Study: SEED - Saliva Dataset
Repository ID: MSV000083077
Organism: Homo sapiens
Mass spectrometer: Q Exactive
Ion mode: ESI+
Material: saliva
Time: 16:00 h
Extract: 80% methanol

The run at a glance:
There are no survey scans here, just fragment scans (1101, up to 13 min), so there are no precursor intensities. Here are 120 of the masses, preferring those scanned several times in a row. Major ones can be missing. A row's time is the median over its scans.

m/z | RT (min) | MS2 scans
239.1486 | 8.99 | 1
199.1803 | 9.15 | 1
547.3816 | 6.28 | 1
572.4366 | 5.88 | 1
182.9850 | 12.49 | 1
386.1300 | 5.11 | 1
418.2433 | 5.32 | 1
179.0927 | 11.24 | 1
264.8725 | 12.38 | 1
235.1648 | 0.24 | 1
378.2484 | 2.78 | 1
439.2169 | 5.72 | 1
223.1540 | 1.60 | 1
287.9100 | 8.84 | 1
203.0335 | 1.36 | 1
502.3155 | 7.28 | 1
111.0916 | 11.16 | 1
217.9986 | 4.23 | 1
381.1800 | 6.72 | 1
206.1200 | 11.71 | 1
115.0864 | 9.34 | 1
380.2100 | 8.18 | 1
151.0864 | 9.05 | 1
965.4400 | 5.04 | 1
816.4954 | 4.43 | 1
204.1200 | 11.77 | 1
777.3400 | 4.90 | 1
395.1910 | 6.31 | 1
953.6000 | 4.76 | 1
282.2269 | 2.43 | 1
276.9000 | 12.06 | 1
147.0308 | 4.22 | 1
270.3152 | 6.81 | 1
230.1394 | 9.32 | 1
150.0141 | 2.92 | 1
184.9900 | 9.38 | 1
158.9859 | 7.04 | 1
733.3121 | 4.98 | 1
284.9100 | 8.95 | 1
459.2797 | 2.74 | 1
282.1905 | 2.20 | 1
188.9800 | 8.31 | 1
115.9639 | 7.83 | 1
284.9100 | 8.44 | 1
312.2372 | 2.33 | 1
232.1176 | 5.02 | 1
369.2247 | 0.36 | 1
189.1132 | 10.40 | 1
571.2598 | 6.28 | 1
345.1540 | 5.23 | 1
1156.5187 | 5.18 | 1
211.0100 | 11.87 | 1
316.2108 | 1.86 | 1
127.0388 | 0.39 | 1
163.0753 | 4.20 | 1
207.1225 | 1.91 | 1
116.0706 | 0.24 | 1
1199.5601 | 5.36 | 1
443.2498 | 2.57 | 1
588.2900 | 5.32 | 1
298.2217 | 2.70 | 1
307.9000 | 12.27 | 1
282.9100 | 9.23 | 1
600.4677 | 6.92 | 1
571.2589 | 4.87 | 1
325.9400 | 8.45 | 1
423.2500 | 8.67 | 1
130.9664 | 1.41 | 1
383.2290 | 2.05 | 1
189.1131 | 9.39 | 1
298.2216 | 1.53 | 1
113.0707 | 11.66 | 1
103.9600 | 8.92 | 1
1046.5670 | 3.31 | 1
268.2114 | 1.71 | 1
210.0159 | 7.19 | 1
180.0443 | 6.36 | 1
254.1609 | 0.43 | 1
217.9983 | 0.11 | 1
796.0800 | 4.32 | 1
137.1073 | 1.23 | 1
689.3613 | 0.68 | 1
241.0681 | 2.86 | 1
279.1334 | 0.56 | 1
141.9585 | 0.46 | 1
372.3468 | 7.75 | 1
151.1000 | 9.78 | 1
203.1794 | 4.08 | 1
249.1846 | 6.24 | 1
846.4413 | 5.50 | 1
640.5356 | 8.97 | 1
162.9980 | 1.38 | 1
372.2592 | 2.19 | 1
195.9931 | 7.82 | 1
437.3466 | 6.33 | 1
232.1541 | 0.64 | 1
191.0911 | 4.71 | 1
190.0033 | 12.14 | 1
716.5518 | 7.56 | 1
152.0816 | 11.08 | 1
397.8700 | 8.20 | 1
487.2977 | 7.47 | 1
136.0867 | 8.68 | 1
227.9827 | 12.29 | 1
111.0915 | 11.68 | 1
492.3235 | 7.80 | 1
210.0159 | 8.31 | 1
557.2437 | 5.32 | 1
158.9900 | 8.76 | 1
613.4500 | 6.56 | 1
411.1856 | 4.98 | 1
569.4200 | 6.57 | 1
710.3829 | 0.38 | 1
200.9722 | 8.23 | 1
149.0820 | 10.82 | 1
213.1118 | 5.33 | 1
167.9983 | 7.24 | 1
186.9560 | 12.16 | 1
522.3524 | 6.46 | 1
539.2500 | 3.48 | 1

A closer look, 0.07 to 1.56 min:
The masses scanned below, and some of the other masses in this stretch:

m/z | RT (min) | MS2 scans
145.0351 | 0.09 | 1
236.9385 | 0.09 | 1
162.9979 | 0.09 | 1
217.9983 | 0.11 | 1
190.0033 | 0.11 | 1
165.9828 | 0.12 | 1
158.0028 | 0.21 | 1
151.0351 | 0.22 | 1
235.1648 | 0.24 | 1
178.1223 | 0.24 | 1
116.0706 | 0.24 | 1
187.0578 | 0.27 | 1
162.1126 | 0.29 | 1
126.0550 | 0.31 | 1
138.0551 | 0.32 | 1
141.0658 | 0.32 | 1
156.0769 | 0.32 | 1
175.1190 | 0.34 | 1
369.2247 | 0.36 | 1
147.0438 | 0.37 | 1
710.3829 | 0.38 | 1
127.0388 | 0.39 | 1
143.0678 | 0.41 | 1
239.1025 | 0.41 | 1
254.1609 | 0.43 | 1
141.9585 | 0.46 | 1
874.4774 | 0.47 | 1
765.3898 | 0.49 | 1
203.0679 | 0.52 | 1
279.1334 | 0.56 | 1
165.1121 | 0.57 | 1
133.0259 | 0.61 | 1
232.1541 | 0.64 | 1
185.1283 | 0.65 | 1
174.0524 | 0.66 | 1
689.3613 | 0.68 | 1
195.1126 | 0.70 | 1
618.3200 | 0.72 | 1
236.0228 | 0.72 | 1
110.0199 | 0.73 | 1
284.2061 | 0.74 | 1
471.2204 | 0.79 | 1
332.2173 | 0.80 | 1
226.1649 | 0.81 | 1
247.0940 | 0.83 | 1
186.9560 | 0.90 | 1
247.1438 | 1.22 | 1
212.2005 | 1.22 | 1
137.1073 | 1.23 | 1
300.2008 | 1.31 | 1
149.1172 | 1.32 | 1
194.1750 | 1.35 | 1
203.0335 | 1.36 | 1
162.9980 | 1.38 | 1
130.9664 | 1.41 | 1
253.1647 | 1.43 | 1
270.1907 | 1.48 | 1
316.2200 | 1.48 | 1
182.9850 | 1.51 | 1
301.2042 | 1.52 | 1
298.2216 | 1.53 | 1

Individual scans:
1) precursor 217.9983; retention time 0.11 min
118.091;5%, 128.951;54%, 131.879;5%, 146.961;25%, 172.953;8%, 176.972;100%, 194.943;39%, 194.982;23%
Reads as inorganic or metal-containing ion.

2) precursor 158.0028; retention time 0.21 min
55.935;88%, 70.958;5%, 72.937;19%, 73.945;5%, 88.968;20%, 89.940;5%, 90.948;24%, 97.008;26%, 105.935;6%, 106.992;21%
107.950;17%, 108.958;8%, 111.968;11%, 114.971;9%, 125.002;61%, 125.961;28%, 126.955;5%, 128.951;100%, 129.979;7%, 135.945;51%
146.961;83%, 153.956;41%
Reads as inorganic or metal-containing ion.

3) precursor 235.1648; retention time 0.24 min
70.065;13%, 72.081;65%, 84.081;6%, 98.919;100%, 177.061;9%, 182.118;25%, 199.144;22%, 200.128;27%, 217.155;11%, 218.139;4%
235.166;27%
Likely formula C10H22N2O4 ([M+H]+, ion C10H23N2O4+). Class: Organooxygen compounds.
Fragment ions: 70.065: C4H8N+ | 72.081: C4H10N+ | 84.081: C5H10N+ | 182.118: C10H16NO2+ (2 H2O + NH3 lost) | 199.144: C10H19N2O2+ (2 H2O lost) | 200.128: C10H18NO3+ (H2O + NH3 lost) | 217.155: C10H21N2O3+ (H2O lost) | 218.139: C10H20NO4+ (NH3 lost) | 235.166: C10H23N2O4+ (precursor)
Chance of each structure for C10H22N2O4 [M+H]+: CC(O)C(O)C(O)C(=O)CNCCCCN (in silico): 0.06 | CC1OC(O)C(NCCCCN)C(O)C1O (in silico): 0.06 | CC1OC(NCCCCN)C(O)C(O)C1O (in silico): 0.03 | not listed: 0.85

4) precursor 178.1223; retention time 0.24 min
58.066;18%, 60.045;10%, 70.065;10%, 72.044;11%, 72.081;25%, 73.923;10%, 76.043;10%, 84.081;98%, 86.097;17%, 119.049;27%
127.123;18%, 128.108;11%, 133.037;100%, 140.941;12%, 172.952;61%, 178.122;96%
Likely formula C11H15NO ([M+H]+, ion C11H16NO+).
Fragment ions: 58.066: C3H8N+ | 60.045: C2H6NO+ | 70.065: C4H8N+ | 72.044: C3H6NO+ | 72.081: C4H10N+ | 84.081: C5H10N+ (C6H6O lost) | 86.097: C5H12N+ (C6H4O lost) | 119.049: C8H7O+ (C3H9N lost) | 128.108: C7H14NO+ (C4H2 lost) | 178.122: C11H16NO+ (precursor)
Chance of each structure for C11H15NO [M+H]+: 4-phenoxypiperidine, c1ccc(OC2CCNCC2)cc1: 0.05 | 3-ethyl-3-phenoxyazetidine, CCC1(Oc2ccccc2)CNC1: 0.04 | C=CNC(C)COc1ccccc1 (in silico): 0.03 | not listed: 0.88

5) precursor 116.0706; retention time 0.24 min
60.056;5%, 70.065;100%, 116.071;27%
Tentatively Proline, O=C(O)C1CCCN1 or a related isomer (C5H9NO2, [M+H]+). Class: Carboxylic acids and derivatives.
Fragment ions: 70.065: C4H8N+ (CH2O2 lost) | 116.071: C5H10NO2+ (precursor)
Chance of each structure for C5H9NO2 [M+H]+: Proline, O=C(O)C1CCCN1: 0.46 | not listed: 0.54

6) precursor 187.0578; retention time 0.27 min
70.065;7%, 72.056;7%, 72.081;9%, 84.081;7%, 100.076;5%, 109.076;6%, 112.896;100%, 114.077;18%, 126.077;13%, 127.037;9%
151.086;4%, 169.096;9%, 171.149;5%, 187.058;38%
No formula scored well. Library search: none.

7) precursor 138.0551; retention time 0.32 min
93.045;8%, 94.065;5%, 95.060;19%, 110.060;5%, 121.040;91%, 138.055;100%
Best ion formula, uncertain: C7H8NO2+. Much of the strong signal is not assigned to this ion.

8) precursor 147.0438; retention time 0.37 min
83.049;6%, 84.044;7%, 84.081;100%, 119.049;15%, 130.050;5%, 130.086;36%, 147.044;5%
Losses from the precursor: CO to 119.049. By mass alone: 84.081 C5H10N+, 84.044 C4H6NO+, 83.049 C5H7O+. No formula scored well. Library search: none.

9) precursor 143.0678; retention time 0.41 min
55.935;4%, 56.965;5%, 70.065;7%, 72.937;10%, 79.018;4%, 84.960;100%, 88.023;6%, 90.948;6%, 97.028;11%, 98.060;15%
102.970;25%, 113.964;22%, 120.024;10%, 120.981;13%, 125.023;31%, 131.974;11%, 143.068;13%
By mass alone: 98.060 C5H8NO+, 97.028 C5H5O2+, 70.065 C4H8N+. No formula scored well. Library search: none.

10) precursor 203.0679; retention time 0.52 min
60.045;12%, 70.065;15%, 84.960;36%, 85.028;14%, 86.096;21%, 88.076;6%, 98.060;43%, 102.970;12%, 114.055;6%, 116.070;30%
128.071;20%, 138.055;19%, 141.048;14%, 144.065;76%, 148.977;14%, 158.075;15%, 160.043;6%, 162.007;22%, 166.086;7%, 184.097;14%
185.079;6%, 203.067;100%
By mass alone: 144.065 C6H10NO3+, 128.071 C6H10NO2+, 116.070 C5H10NO2+, 114.055 C5H8NO2+, 98.060 C5H8NO+, 88.076 C4H10NO+, 86.096 C5H12N+, 85.028 C4H5O2+, 70.065 C4H8N+, 60.045 C2H6NO+. No formula scored well. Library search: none.

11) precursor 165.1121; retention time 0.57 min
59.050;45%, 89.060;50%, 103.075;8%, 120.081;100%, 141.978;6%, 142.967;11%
By mass alone: 120.081 C8H10N+, 103.075 C5H11O2+, 89.060 C4H9O2+, 59.050 C3H7O+. No formula scored well. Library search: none.

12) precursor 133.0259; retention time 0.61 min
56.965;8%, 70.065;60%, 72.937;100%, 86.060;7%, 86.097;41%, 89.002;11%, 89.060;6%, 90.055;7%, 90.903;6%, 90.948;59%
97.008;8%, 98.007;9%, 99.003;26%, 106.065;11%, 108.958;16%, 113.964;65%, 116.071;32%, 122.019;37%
No formula scored well. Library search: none.

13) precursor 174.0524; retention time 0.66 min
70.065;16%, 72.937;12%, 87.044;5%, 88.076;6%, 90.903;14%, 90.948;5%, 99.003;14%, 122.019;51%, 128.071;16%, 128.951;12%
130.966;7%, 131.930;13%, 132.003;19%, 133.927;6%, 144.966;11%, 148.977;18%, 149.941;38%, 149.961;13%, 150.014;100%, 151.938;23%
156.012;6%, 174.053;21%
The ion is C8H9NNaO2+. Another ion of the same compound would help confirm this. Much of the strong signal is not assigned to this ion.

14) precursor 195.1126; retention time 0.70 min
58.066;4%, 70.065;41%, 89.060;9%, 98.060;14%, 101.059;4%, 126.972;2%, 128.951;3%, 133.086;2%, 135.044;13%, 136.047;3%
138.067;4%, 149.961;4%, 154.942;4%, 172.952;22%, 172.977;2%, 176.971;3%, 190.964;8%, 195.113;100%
Likely formula C10H14N2O2 ([M+H]+, ion C10H15N2O2+).
Fragment ions: 58.066: C3H8N+ | 70.065: C4H8N+ | 98.060: C5H8NO+ (C5H7NO lost) | 101.059: C5H9O2+ (C5H6N2 lost) | 135.044: C8H7O2+ (C2H8N2 lost) | 195.113: C10H15N2O2+ (precursor)
Chance of each structure for C10H14N2O2 [M+H]+: O=C1C2CCCN2C(=O)C2CCCN12: 0.48 | C=CCC1NC(=O)C2CCCN2C1=O: 0.03 | not listed: 0.49

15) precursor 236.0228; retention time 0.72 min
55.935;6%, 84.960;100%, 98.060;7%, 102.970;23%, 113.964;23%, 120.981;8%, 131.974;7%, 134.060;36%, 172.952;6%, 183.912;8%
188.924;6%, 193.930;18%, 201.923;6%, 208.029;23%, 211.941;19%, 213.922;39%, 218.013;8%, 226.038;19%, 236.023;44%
Losses from the precursor: CO to 208.029. By mass alone: 98.060 C5H8NO+. No formula scored well. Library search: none.

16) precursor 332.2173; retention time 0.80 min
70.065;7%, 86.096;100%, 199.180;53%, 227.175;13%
Likely formula C15H29N3O5 ([M+H]+, ion C15H30N3O5+). Class: Polypeptides.
Fragment ions: 70.065: C4H8N+ | 86.096: C5H12N+ | 199.180: C11H23N2O+ | 227.175: C12H23N2O2+
Chance of each structure for C15H29N3O5 [M+H]+: Ile-Ile-Ser, CCC(C)C(N)C(=O)NC(C(=O)NC(CO)C(=O)O)C(C)CC: 0.09 | Ile-Leu-Ser, CCC(C)C(N)C(=O)NC(CC(C)C)C(=O)NC(CO)C(=O)O: 0.08 | Leu-Ile-Ser, CCC(C)C(NC(=O)C(N)CC(C)C)C(=O)NC(CO)C(=O)O: 0.07 | Leu-Leu-Ser, CC(C)CC(N)C(=O)NC(CC(C)C)C(=O)NC(CO)C(=O)O: 0.05 | not listed: 0.71

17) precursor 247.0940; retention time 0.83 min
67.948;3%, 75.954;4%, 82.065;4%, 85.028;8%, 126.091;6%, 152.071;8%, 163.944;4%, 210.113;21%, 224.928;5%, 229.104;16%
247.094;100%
The ion is C9H20KO5+. Another ion of the same compound would help confirm this.

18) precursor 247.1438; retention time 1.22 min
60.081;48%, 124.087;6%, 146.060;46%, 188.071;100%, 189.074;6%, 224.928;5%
[M]+ of C14H19N2O2, probably Hypaphorine, C[N+](C)(C)C(Cc1c[nH]c2ccccc12)C(=O)O. Class: Carboxylic acids and derivatives.
Fragment ions: 60.081: C3H10N+ protonated trimethylamine | 146.060: C9H8NO+ | 188.071: C11H10NO2+ from *C(Cc1c[nH]c2ccccc12)C(=O)O
Chance of each structure for C14H19N2O2 [M]+: Hypaphorine, C[N+](C)(C)C(Cc1c[nH]c2ccccc12)C(=O)O: 0.89 | not listed: 0.11

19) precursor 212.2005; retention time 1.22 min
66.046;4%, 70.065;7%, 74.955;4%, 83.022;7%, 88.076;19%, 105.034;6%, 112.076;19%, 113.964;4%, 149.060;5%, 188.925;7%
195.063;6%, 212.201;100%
Best ion formula, uncertain: C13H26NO+.
Fragment ions: 70.065: C4H8N+ | 88.076: C4H10NO+ | 112.076: C6H10NO+ | 212.201: C13H26NO+ (precursor)
Chance of each structure for C13H25NO [M+H]+: 4-non-1-en-2-ylmorpholine, C=C(CCCCCCC)N1CCOCC1: 0.12 | not listed: 0.88

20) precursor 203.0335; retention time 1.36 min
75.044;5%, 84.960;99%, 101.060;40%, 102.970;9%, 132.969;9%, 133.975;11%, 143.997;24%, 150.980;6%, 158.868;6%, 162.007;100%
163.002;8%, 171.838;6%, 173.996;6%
Reads as calcium adduct ion (CaC5H11N2O4+).

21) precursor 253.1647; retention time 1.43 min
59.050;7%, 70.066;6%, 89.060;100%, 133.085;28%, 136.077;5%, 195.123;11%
Likely formula C11H24O6 ([M+H]+, ion C11H25O6+). Class: Organooxygen compounds.
Fragment ions: 59.050: C3H7O+ | 89.060: C4H9O2+ | 133.085: C6H13O3+ | 195.123: C8H19O5+ (C3H6O lost)
Chance of each structure for C11H24O6 [M+H]+: CC(CO)OCCOCCOCCOCCO (in silico): 0.11 | not listed: 0.89

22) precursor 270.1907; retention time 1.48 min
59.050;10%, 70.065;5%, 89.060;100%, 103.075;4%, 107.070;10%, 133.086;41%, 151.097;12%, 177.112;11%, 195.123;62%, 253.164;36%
Elutes with scan 21, and the two masses fit one molecule, C11H24O6, as [M+H]+ there and [M+NH4]+ here. So this ion is probably C11H28NO6+.
Fragment ions: 59.050: C3H7O+ | 89.060: C4H9O2+ | 103.075: C5H11O2+ | 107.070: C4H11O3+ | 133.086: C6H13O3+ | 151.097: C6H15O4+ | 177.112: C8H17O4+ | 195.123: C8H19O5+ (C3H9NO lost) | 253.164: C11H25O6+ (NH3 lost)
Chance of each structure for C11H24O6 [M+NH4]+: CC(CO)OCCOCCOCCOCCO (in silico): 0.10 | CC(O)COCCOCCOCCOCCO: 0.10 | 2,5,8,11,14-Pentaoxahexadecan-16-ol, COCCOCCOCCOCCOCCO: 0.07 | not listed: 0.73

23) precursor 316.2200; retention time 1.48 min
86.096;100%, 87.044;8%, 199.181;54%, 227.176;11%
By mass alone: 87.044 C4H7O2+, 86.096 C5H12N+. No formula scored well. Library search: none.

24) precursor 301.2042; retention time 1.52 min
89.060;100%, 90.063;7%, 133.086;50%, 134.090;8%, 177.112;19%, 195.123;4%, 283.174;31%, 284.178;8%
By mass alone: 89.060 C4H9O2+. No formula scored well. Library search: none.

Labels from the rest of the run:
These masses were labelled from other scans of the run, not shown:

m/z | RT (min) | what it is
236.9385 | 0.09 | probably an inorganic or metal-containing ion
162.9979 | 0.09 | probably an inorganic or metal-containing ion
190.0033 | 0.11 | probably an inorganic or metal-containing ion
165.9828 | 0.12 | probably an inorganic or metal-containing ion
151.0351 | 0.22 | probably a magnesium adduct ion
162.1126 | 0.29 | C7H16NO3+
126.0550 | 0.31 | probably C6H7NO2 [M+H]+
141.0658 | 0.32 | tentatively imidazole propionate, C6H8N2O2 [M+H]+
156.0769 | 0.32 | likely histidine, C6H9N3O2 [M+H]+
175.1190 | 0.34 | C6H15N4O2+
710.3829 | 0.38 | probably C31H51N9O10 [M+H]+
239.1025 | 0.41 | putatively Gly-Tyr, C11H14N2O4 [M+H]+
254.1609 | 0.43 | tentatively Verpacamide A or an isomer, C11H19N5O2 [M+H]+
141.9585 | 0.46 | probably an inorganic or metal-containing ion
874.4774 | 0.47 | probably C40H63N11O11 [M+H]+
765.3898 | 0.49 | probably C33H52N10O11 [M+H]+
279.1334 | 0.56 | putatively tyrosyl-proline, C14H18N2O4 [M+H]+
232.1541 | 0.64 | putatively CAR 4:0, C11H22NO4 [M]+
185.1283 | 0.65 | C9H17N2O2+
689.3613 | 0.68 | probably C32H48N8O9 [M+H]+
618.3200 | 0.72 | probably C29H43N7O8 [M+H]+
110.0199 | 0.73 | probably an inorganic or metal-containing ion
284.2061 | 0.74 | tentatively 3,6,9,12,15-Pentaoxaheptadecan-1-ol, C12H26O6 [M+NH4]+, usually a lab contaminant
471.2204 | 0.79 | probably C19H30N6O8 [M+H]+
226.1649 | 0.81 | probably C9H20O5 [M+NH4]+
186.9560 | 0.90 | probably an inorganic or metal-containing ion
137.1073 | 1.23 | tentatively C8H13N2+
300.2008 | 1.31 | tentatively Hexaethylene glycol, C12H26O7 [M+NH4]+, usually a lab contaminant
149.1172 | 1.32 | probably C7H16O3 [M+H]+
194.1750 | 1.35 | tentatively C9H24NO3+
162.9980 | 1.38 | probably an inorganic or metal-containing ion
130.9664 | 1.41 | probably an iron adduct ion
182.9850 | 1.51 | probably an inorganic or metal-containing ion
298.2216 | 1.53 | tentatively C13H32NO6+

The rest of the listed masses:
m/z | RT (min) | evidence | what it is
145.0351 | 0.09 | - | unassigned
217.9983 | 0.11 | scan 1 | probably an inorganic or metal-containing ion
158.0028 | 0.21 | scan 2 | probably an inorganic or metal-containing ion
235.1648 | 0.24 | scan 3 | probably C10H22N2O4 [M+H]+
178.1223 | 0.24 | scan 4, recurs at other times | probably C11H15NO [M+H]+ (perhaps background, or a peak's tail)
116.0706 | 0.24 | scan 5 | tentatively Proline or an isomer, C5H9NO2 [M+H]+
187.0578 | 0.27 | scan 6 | unassigned
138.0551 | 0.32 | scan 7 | tentatively C7H8NO2+ (the spectrum may be mixed)
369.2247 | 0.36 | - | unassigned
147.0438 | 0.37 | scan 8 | unassigned
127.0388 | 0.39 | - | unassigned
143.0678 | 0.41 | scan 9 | unassigned
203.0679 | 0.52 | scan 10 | unassigned
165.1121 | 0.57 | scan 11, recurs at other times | unassigned (perhaps background, or a peak's tail)
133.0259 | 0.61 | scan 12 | unassigned
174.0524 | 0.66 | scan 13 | probably C8H9NNaO2+ (the spectrum may be mixed)
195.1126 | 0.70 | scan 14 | probably C10H14N2O2 [M+H]+
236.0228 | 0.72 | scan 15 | unassigned
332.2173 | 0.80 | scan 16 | probably C15H29N3O5 [M+H]+
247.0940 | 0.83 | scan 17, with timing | probably [M+K]+ of the molecule that gives 226.1649 (C9H20O5)
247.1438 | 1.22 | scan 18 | likely Hypaphorine, C14H19N2O2 [M]+
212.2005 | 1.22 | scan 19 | tentatively C13H26NO+
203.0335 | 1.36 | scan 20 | probably a calcium adduct ion
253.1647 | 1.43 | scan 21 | probably C11H24O6 [M+H]+
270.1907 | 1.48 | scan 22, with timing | probably [M+NH4]+ of the molecule that gives 253.1647 (C11H24O6)
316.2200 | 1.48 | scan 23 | unassigned
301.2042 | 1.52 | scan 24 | unassigned

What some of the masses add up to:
- At 0.81 min, 2 masses probably come from one molecule, C9H20O5: 226.1649 [M+NH4]+ and 247.0940 [M+K]+.
- At 1.43 min, 2 masses probably come from one molecule, C11H24O6: 253.1647 [M+H]+ and 270.1907 [M+NH4]+.